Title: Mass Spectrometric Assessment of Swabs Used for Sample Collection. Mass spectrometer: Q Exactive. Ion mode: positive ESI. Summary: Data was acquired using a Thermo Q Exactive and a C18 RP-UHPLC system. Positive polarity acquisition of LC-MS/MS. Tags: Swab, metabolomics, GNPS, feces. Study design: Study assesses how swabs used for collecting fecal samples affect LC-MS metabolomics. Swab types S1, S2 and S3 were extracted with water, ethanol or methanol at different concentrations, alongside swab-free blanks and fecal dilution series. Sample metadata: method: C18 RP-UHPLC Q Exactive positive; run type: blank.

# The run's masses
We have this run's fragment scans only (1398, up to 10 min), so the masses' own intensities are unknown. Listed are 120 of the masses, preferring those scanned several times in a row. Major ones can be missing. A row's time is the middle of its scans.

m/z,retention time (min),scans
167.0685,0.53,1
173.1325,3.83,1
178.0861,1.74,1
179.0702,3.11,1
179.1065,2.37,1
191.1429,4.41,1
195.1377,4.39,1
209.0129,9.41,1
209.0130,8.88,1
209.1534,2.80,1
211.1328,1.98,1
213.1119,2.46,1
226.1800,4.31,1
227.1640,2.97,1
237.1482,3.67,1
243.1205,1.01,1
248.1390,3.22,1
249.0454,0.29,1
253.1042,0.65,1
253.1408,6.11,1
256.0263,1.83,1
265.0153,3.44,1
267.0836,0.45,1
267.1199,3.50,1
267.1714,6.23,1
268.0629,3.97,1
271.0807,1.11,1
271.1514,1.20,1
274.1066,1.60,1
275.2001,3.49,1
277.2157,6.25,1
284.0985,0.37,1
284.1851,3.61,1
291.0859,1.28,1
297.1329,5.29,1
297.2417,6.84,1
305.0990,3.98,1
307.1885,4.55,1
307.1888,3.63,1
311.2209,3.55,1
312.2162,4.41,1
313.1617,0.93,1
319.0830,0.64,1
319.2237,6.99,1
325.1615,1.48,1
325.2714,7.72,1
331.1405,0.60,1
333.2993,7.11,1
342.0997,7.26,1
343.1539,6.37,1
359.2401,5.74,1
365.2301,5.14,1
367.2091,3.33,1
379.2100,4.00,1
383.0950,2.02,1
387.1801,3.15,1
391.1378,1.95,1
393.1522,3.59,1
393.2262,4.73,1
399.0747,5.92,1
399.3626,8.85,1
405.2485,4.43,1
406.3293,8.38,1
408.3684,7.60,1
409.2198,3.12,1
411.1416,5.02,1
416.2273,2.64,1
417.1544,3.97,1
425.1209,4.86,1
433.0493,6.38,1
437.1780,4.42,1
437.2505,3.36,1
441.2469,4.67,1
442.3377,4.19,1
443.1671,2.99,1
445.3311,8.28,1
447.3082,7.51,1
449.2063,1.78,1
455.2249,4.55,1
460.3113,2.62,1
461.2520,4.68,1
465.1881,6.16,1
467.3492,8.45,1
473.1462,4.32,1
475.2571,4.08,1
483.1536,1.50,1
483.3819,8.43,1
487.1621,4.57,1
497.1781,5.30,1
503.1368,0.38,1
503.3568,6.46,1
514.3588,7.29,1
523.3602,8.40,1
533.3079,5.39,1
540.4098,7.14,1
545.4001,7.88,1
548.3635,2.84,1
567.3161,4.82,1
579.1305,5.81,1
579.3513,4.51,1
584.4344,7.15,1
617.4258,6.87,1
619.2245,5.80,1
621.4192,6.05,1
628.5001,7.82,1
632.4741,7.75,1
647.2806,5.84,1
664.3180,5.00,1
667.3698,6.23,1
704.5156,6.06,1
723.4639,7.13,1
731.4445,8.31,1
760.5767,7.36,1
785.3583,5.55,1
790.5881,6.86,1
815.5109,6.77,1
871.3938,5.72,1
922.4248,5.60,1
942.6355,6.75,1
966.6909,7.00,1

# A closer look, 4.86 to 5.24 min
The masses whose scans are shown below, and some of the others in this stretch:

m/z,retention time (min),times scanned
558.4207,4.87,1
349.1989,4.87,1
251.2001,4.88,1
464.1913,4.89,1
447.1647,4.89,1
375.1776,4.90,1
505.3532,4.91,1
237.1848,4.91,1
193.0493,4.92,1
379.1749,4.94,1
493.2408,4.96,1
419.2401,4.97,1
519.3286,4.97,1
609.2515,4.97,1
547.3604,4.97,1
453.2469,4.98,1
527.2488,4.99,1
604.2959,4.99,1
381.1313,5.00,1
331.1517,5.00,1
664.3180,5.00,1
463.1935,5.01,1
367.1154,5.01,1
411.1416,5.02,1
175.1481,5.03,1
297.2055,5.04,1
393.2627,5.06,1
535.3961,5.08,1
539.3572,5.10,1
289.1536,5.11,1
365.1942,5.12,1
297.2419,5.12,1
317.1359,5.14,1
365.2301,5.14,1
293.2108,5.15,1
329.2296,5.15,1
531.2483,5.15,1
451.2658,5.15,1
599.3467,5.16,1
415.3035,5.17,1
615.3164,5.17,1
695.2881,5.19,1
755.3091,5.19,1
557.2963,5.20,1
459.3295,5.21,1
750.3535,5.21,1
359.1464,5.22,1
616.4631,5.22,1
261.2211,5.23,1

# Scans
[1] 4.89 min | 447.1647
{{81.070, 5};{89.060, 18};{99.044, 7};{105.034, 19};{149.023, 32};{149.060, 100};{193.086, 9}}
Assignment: Best ion formula, uncertain: C23H27O9+.
Peak assignments:
193.086 = C11H13O3+
149.060 = C9H9O2+
149.023 = C8H5O3+
105.034 = C7H5O+
99.044 = C5H7O2+
89.060 = C4H9O2+
81.070 = C6H9+

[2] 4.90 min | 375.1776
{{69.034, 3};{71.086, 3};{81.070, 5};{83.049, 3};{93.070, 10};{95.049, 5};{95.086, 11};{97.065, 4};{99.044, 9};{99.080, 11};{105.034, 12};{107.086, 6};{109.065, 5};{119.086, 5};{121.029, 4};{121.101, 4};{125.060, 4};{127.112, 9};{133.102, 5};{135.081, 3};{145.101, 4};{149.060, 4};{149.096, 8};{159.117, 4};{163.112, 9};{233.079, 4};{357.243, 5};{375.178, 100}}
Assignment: C19H28NaO6+; most likely C19H28O6 as [M+Na]+. No structure assigned. This scan alone may not settle the call.
Peak assignments:
375.178 = C19H28NaO6+ (precursor)
233.079 = C11H14NaO4+
163.112 = C11H15O+
159.117 = C12H15+
149.096 = C10H13O+
149.060 = C9H9O2+
145.101 = C11H13+
135.081 = C9H11O+
133.102 = C10H13+
127.112 = C8H15O+
125.060 = C7H9O2+
121.101 = C9H13+
121.029 = C7H5O2+
119.086 = C9H11+
109.065 = C7H9O+
107.086 = C8H11+
105.034 = C7H5O+
99.080 = C6H11O+
99.044 = C5H7O2+
97.065 = C6H9O+
95.086 = C7H11+
95.049 = C6H7O+
93.070 = C7H9+
83.049 = C5H7O+
81.070 = C6H9+
71.086 = C5H11+
69.034 = C4H5O+

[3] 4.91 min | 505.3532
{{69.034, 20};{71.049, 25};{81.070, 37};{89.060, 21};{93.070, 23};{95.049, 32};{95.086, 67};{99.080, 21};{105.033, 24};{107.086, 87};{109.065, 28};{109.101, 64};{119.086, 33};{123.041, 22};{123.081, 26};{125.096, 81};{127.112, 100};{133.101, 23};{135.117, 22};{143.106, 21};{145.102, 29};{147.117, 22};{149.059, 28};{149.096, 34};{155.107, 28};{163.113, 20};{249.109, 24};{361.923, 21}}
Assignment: C30H49O6+; most likely C30H48O6 as [M+H]+. No structure assigned. This scan alone may not settle the call.
Peak assignments:
163.113 = C11H15O+
155.107 = C9H15O2+
149.096 = C10H13O+
147.117 = C11H15+
145.102 = C11H13+
143.106 = C8H15O2+
135.117 = C10H15+
133.101 = C10H13+
127.112 = C8H15O+
125.096 = C8H13O+
123.081 = C8H11O+
119.086 = C9H11+
109.101 = C8H13+
109.065 = C7H9O+
107.086 = C8H11+
105.033 = C7H5O+
99.080 = C6H11O+
95.086 = C7H11+
95.049 = C6H7O+
93.070 = C7H9+
81.070 = C6H9+
71.049 = C4H7O+
69.034 = C4H5O+

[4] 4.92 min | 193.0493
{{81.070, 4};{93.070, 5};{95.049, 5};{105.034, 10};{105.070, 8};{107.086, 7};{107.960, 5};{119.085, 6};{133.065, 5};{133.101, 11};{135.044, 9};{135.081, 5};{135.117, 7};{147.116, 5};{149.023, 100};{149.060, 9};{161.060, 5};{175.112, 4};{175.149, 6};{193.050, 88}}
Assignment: Ion formula C10H9O4+; adduct and structure open. This scan alone may not settle the call.
Structure candidates, most likely first:
4-[(2-hydroxyethoxy)carbonyl]benzoic acid, O=C(O)c1ccc(C(=O)OCCO)cc1 as [M+H-H2O]+, p=12%
3,6-dioxabicyclo[6.2.2]dodeca-1(10),8,11-triene-2,7-dione, O=C1OCCOC(=O)c2ccc1cc2 as [M+H]+, p=6%
not listed, p=82%
Peak assignments:
193.050 = C10H9O4+ (precursor)
149.060 = C9H9O2+ (CO2 lost)
149.023 = C8H5O3+ (C2H4O lost)
135.044 = C8H7O2+ (C2H2O2 lost)
105.070 = C8H9+ (C2O4 lost)
105.034 = C7H5O+ (C3H4O3 lost)
95.049 = C6H7O+ (C4H2O3 lost)
93.070 = C7H9+ (C3O4 lost)

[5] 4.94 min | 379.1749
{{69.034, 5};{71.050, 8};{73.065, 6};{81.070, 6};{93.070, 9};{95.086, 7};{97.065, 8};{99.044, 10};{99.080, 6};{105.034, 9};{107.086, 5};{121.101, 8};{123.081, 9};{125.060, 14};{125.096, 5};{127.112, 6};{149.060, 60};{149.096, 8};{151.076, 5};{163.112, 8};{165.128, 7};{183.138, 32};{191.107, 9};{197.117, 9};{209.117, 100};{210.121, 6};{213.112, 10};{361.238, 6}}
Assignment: Ranked ion formulas (unconfirmed): C20H27O7+ 0.85. Top candidate: [M+H]+ of C20H26O7. If C20H27O7+: fragments: 213.112 C11H17O4+, 209.117 C12H17O3+, 197.117 C11H17O3+, 191.107 C12H15O2+, 183.138 C11H19O2+, 165.128 C11H17O+, 163.112 C11H15O+, 151.076 C9H11O2+, 149.096 C10H13O+, 149.060 C9H9O2+, 127.112 C8H15O+, 125.096 C8H13O+, 125.060 C7H9O2+, 123.081 C8H11O+, 121.101 C9H13+, 107.086 C8H11+, 105.034 C7H5O+, 99.080 C6H11O+, 99.044 C5H7O2+, 97.065 C6H9O+, 95.086 C7H11+, 93.070 C7H9+, 81.070 C6H9+, 73.065 C4H9O+, 71.050 C4H7O+, 69.034 C4H5O+. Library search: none.

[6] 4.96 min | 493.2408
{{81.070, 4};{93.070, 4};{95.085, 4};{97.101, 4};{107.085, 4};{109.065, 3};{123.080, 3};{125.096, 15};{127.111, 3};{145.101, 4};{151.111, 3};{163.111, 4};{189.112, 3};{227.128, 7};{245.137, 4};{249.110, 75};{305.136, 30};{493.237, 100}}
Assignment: Low-mass fragments fit 145.101 C11H13+, 125.096 C8H13O+, 107.085 C8H11+, 97.101 C7H13+, 95.085 C7H11+, 93.070 C7H9+. Ranked ion formulas (unconfirmed): C24H38NaO9+ 0.16. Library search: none.

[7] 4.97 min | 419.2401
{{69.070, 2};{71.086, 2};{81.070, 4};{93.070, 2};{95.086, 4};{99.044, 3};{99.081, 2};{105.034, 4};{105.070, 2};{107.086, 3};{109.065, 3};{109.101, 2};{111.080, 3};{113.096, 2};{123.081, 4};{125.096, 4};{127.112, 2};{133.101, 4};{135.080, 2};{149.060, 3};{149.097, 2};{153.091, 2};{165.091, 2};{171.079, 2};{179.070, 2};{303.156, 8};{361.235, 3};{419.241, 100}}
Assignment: Best ion formula, uncertain: C22H36NaO6+.
Peak assignments:
419.241 = C22H36NaO6+ (precursor)
361.235 = C20H34NaO4+ (C2H2O2 lost)
303.156 = C16H24NaO4+
179.070 = C10H11O3+
165.091 = C10H13O2+
153.091 = C9H13O2+
149.097 = C10H13O+
149.060 = C9H9O2+
135.080 = C9H11O+
133.101 = C10H13+
127.112 = C8H15O+
125.096 = C8H13O+
123.081 = C8H11O+
113.096 = C7H13O+
111.080 = C7H11O+
109.101 = C8H13+
109.065 = C7H9O+
107.086 = C8H11+
105.070 = C8H9+
105.034 = C7H5O+
99.081 = C6H11O+
99.044 = C5H7O2+
95.086 = C7H11+
93.070 = C7H9+
81.070 = C6H9+
71.086 = C5H11+
69.070 = C5H9+

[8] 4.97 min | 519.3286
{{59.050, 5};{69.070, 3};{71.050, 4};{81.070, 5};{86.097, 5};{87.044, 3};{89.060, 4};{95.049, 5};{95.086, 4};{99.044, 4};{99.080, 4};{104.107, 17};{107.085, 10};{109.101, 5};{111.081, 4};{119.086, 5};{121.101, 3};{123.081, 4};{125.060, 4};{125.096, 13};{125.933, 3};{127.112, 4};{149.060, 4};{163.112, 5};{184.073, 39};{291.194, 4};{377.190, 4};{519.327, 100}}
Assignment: Low-mass fragments fit 163.112 C11H15O+, 127.112 C8H15O+, 125.096 C8H13O+, 125.060 C7H9O2+, 123.081 C8H11O+, 121.101 C9H13+, 119.086 C9H11+, 111.081 C7H11O+, 109.101 C8H13+, 107.085 C8H11+, 104.107 C5H14NO+, 99.044 C5H7O2+, 95.086 C7H11+, 95.049 C6H7O+, 89.060 C4H9O2+, 87.044 C4H7O2+, 86.097 C5H12N+, 81.070 C6H9+, 71.050 C4H7O+, 69.070 C5H9+, 59.050 C3H7O+. Often a marker: 104.107 (choline); isomers are possible. No confident formula. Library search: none.

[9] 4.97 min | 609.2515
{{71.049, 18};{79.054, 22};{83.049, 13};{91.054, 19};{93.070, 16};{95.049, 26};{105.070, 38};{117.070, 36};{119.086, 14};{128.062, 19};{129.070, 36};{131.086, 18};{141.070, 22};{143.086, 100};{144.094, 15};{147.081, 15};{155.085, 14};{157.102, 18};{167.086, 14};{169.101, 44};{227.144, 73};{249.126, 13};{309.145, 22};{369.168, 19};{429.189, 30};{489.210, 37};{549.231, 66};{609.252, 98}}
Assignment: C28H42NaO13+; most likely C28H42O13 as [M+Na]+. No structure assigned.
Peak assignments:
609.252 = C28H42NaO13+ (precursor)
549.231 = C26H38NaO11+ (C2H4O2 lost)
489.210 = C24H34NaO9+
429.189 = C22H30NaO7+
369.168 = C20H26NaO5+
249.126 = C16H18NaO+
227.144 = C16H19O+
169.101 = C13H13+
167.086 = C13H11+
157.102 = C12H13+
155.085 = C12H11+
147.081 = C10H11O+
144.094 = C11H12+•
143.086 = C11H11+
141.070 = C11H9+
131.086 = C10H11+
129.070 = C10H9+
128.062 = C10H8+•
119.086 = C9H11+
117.070 = C9H9+
105.070 = C8H9+
95.049 = C6H7O+
93.070 = C7H9+
91.054 = C7H7+
83.049 = C5H7O+
79.054 = C6H7+
71.049 = C4H7O+

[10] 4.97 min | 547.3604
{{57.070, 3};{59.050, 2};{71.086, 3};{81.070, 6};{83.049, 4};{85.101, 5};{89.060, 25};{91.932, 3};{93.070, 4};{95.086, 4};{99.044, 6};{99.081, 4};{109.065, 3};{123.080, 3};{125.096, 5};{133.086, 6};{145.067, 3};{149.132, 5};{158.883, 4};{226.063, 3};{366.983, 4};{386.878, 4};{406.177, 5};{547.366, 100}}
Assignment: Best ion formula, uncertain: C32H51O7+. This scan alone may not settle the call.
Structure candidates for C32H50O7 [M+H]+, most likely first:
CC(=O)OC(CC(C)C1=C2CC(O)C3C4(C)CCC(=O)C(C)(C)C4CCC3(C)C2(C)CC1OO)C1OC1(C)C, p=11%
not listed, p=89%
Peak assignments:
547.366 = C32H51O7+ (precursor)
226.063 = C14H10O3+•
149.132 = C11H17+
125.096 = C8H13O+
123.080 = C8H11O+
109.065 = C7H9O+
99.081 = C6H11O+
99.044 = C5H7O2+
95.086 = C7H11+
93.070 = C7H9+
85.101 = C6H13+
83.049 = C5H7O+
81.070 = C6H9+
71.086 = C5H11+
59.050 = C3H7O+
57.070 = C4H9+

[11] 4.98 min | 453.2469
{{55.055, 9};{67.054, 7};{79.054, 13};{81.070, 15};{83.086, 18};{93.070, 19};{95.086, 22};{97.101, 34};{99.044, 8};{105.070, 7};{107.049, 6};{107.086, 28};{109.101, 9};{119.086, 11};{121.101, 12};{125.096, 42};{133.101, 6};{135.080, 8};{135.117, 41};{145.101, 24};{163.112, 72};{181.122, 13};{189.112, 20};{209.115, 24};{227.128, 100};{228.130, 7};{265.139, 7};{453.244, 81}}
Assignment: Best ion formula, uncertain: C22H38NaO8+. Another ion of the same compound would help confirm this.
Peak assignments:
453.244 = C22H38NaO8+ (precursor)
227.128 = C12H19O4+
209.115 = C10H18NaO3+
189.112 = C9H17O4+
181.122 = C11H17O2+
163.112 = C11H15O+
145.101 = C11H13+
135.117 = C10H15+
135.080 = C9H11O+
133.101 = C10H13+
125.096 = C8H13O+
121.101 = C9H13+
119.086 = C9H11+
109.101 = C8H13+
107.086 = C8H11+
107.049 = C7H7O+
105.070 = C8H9+
99.044 = C5H7O2+
97.101 = C7H13+
95.086 = C7H11+
93.070 = C7H9+
83.086 = C6H11+
81.070 = C6H9+
79.054 = C6H7+
67.054 = C5H7+
55.055 = C4H7+

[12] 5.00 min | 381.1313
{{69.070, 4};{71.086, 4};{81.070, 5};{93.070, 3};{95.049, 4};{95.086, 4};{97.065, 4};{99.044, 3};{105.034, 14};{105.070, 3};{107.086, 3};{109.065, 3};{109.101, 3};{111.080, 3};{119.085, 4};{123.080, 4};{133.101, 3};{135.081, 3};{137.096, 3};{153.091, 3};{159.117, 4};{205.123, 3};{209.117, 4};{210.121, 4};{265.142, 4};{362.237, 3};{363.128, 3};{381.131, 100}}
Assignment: Low-mass fragments fit 159.117 C12H15+, 137.096 C9H13O+, 135.081 C9H11O+, 133.101 C10H13+, 119.085 C9H11+, 111.080 C7H11O+, 109.101 C8H13+, 109.065 C7H9O+, 107.086 C8H11+, 105.070 C8H9+, 99.044 C5H7O2+, 97.065 C6H9O+, 95.086 C7H11+, 95.049 C6H7O+, 93.070 C7H9+, 81.070 C6H9+, 71.086 C5H11+, 69.070 C5H9+. Ranked ion formulas (unconfirmed): C16H22N4O5P+ 0.22. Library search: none.

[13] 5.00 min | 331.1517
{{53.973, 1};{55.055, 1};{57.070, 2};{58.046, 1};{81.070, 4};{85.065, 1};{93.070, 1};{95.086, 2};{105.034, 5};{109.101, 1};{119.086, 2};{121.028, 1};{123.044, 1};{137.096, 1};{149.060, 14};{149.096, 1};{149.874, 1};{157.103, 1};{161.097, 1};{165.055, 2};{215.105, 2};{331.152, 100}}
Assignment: C17H24NaO5+; most likely C17H24O5 as [M+Na]+. No structure assigned.
Peak assignments:
331.152 = C17H24NaO5+ (precursor)
215.105 = C12H16NaO2+
165.055 = C9H9O3+
161.097 = C11H13O+
149.096 = C10H13O+
149.060 = C9H9O2+
137.096 = C9H13O+
123.044 = C7H7O2+
121.028 = C7H5O2+
119.086 = C9H11+
109.101 = C8H13+
105.034 = C7H5O+
95.086 = C7H11+
93.070 = C7H9+
85.065 = C5H9O+
81.070 = C6H9+
57.070 = C4H9+
55.055 = C4H7+

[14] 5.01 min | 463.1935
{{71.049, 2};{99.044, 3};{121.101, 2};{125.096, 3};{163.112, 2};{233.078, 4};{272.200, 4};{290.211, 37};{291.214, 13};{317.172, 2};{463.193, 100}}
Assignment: Best ion formula, uncertain: C22H32NaO9+. This scan alone may not settle the call.

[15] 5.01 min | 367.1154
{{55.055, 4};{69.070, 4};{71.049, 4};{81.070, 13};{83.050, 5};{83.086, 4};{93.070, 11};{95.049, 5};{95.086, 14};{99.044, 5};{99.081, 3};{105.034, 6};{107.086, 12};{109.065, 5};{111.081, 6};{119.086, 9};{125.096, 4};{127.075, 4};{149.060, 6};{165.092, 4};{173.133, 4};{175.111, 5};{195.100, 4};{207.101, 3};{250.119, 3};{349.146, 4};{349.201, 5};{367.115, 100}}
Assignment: Best ion formula, uncertain: C19H20NaO6+.
Peak assignments:
367.115 = C19H20NaO6+ (precursor)
175.111 = C12H15O+
173.133 = C13H17+
165.092 = C10H13O2+
149.060 = C9H9O2+
127.075 = C7H11O2+
125.096 = C8H13O+
119.086 = C9H11+
111.081 = C7H11O+
109.065 = C7H9O+
107.086 = C8H11+
105.034 = C7H5O+
99.081 = C6H11O+
99.044 = C5H7O2+
95.086 = C7H11+
95.049 = C6H7O+
93.070 = C7H9+
83.086 = C6H11+
83.050 = C5H7O+
81.070 = C6H9+
71.049 = C4H7O+
69.070 = C5H9+
55.055 = C4H7+

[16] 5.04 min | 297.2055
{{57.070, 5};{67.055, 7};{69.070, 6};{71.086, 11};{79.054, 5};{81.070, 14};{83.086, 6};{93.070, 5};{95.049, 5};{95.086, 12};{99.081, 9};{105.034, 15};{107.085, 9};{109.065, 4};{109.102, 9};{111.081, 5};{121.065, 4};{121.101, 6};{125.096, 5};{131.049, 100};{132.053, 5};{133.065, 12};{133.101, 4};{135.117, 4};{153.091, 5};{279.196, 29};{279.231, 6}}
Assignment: Best ion formula, uncertain: C17H29O4+.
Peak assignments:
279.196 = C17H27O3+ (H2O lost)
153.091 = C9H13O2+
135.117 = C10H15+
133.101 = C10H13+
133.065 = C9H9O+
131.049 = C9H7O+
125.096 = C8H13O+
121.101 = C9H13+
121.065 = C8H9O+
111.081 = C7H11O+
109.102 = C8H13+
109.065 = C7H9O+
107.085 = C8H11+
105.034 = C7H5O+
99.081 = C6H11O+
95.086 = C7H11+
95.049 = C6H7O+
93.070 = C7H9+
83.086 = C6H11+
81.070 = C6H9+
79.054 = C6H7+
71.086 = C5H11+
69.070 = C5H9+
67.055 = C5H7+
57.070 = C4H9+

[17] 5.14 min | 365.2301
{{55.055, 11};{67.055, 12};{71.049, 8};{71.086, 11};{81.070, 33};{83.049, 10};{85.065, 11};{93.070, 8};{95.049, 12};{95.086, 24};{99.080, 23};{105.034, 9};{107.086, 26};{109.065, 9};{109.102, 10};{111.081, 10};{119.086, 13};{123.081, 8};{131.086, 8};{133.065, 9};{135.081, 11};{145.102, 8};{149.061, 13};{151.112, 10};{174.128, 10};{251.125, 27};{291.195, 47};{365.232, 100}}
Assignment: Best ion formula, uncertain: C19H34NaO5+. Another ion of the same compound would help confirm this.
Peak assignments:
365.232 = C19H34NaO5+ (precursor)
291.195 = C18H27O3+
251.125 = C12H20NaO4+
151.112 = C10H15O+
149.061 = C9H9O2+
145.102 = C11H13+
135.081 = C9H11O+
133.065 = C9H9O+
131.086 = C10H11+
123.081 = C8H11O+
119.086 = C9H11+
111.081 = C7H11O+
109.102 = C8H13+
109.065 = C7H9O+
107.086 = C8H11+
105.034 = C7H5O+
99.080 = C6H11O+
95.086 = C7H11+
95.049 = C6H7O+
93.070 = C7H9+
85.065 = C5H9O+
83.049 = C5H7O+
81.070 = C6H9+
71.086 = C5H11+
71.049 = C4H7O+
67.055 = C5H7+
55.055 = C4H7+

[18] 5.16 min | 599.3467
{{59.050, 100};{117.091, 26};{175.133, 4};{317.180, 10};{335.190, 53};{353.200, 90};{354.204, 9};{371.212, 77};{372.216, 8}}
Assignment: Low-mass fragments fit 117.091 C6H13O2+, 59.050 C3H7O+. No confident formula. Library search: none.

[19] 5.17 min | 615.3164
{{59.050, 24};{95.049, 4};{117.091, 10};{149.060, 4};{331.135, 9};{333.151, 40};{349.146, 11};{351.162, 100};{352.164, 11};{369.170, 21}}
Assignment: Low-mass fragments fit 117.091 C6H13O2+, 59.050 C3H7O+. No confident formula. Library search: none.

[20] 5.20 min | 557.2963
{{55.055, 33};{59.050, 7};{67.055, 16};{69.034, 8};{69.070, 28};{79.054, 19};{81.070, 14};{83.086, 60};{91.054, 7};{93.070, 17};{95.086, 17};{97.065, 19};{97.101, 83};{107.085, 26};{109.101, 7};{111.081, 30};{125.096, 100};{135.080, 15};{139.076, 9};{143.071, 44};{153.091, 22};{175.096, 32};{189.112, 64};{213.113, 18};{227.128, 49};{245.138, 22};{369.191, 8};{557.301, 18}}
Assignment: Ion formula C28H45O11+; adduct and structure open.
Peak assignments:
557.301 = C28H45O11+ (precursor)
369.191 = C19H29O7+
245.138 = C12H21O5+
227.128 = C12H19O4+
213.113 = C11H17O4+
189.112 = C9H17O4+
175.096 = C8H15O4+
153.091 = C9H13O2+
143.071 = C7H11O3+
139.076 = C8H11O2+
135.080 = C9H11O+
125.096 = C8H13O+
111.081 = C7H11O+
109.101 = C8H13+
107.085 = C8H11+
97.101 = C7H13+
97.065 = C6H9O+
95.086 = C7H11+
93.070 = C7H9+
91.054 = C7H7+
83.086 = C6H11+
81.070 = C6H9+
79.054 = C6H7+
69.070 = C5H9+
69.034 = C4H5O+
67.055 = C5H7+
59.050 = C3H7O+
55.055 = C4H7+

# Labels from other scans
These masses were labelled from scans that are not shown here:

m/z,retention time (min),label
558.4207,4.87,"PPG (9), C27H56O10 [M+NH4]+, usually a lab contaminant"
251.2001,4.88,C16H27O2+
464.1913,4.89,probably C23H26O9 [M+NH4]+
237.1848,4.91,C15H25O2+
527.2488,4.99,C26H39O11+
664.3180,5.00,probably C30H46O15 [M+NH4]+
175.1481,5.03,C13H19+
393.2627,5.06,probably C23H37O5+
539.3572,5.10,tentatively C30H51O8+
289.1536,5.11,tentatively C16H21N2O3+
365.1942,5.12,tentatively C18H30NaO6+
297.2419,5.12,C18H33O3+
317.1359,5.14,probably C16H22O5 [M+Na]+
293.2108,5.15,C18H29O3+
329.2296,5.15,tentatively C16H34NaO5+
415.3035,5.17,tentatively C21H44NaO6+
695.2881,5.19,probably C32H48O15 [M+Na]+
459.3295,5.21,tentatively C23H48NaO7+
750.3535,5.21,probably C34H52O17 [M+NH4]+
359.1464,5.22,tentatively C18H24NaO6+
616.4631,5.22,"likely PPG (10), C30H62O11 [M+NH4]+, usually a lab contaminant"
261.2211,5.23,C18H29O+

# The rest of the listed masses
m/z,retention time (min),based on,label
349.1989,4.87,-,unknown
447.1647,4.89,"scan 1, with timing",probably [M+H]+ of the molecule that gives 464.1913 (C23H26O9)
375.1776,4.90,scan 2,probably C19H28O6 [M+Na]+
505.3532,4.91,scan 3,probably C30H48O6 [M+H]+
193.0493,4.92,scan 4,probably C10H9O4+
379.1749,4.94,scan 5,unknown
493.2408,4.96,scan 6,unknown
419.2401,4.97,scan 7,tentatively C22H36NaO6+
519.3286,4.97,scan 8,unknown
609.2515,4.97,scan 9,probably C28H42O13 [M+Na]+
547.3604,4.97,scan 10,tentatively C32H51O7+
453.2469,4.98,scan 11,tentatively C22H38NaO8+
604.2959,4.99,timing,probably [M+NH4]+ of the molecule that gives 609.2515 (C28H42O13)
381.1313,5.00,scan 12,unknown
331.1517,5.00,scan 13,probably C17H24O5 [M+Na]+
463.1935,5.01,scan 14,tentatively C22H32NaO9+
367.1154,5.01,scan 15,tentatively C19H20NaO6+
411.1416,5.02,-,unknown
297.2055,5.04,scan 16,tentatively C17H29O4+
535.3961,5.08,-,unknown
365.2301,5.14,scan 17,tentatively C19H34NaO5+
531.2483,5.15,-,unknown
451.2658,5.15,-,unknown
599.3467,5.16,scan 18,unknown
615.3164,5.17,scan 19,unknown
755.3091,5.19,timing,probably [M+Na]+ of the molecule that gives 750.3535 (C34H52O17)
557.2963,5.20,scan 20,C28H45O11+

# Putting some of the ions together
- At 4.89 min, 2 masses probably come from one molecule, C23H26O9: 464.1913 [M+NH4]+ and 447.1647 [M+H]+.
- At 4.97 min, 2 masses probably come from one molecule, C28H42O13: 609.2515 [M+Na]+ and 604.2959 [M+NH4]+.
- At 5.21 min, 2 masses probably come from one molecule, C34H52O17: 750.3535 [M+NH4]+ and 755.3091 [M+Na]+.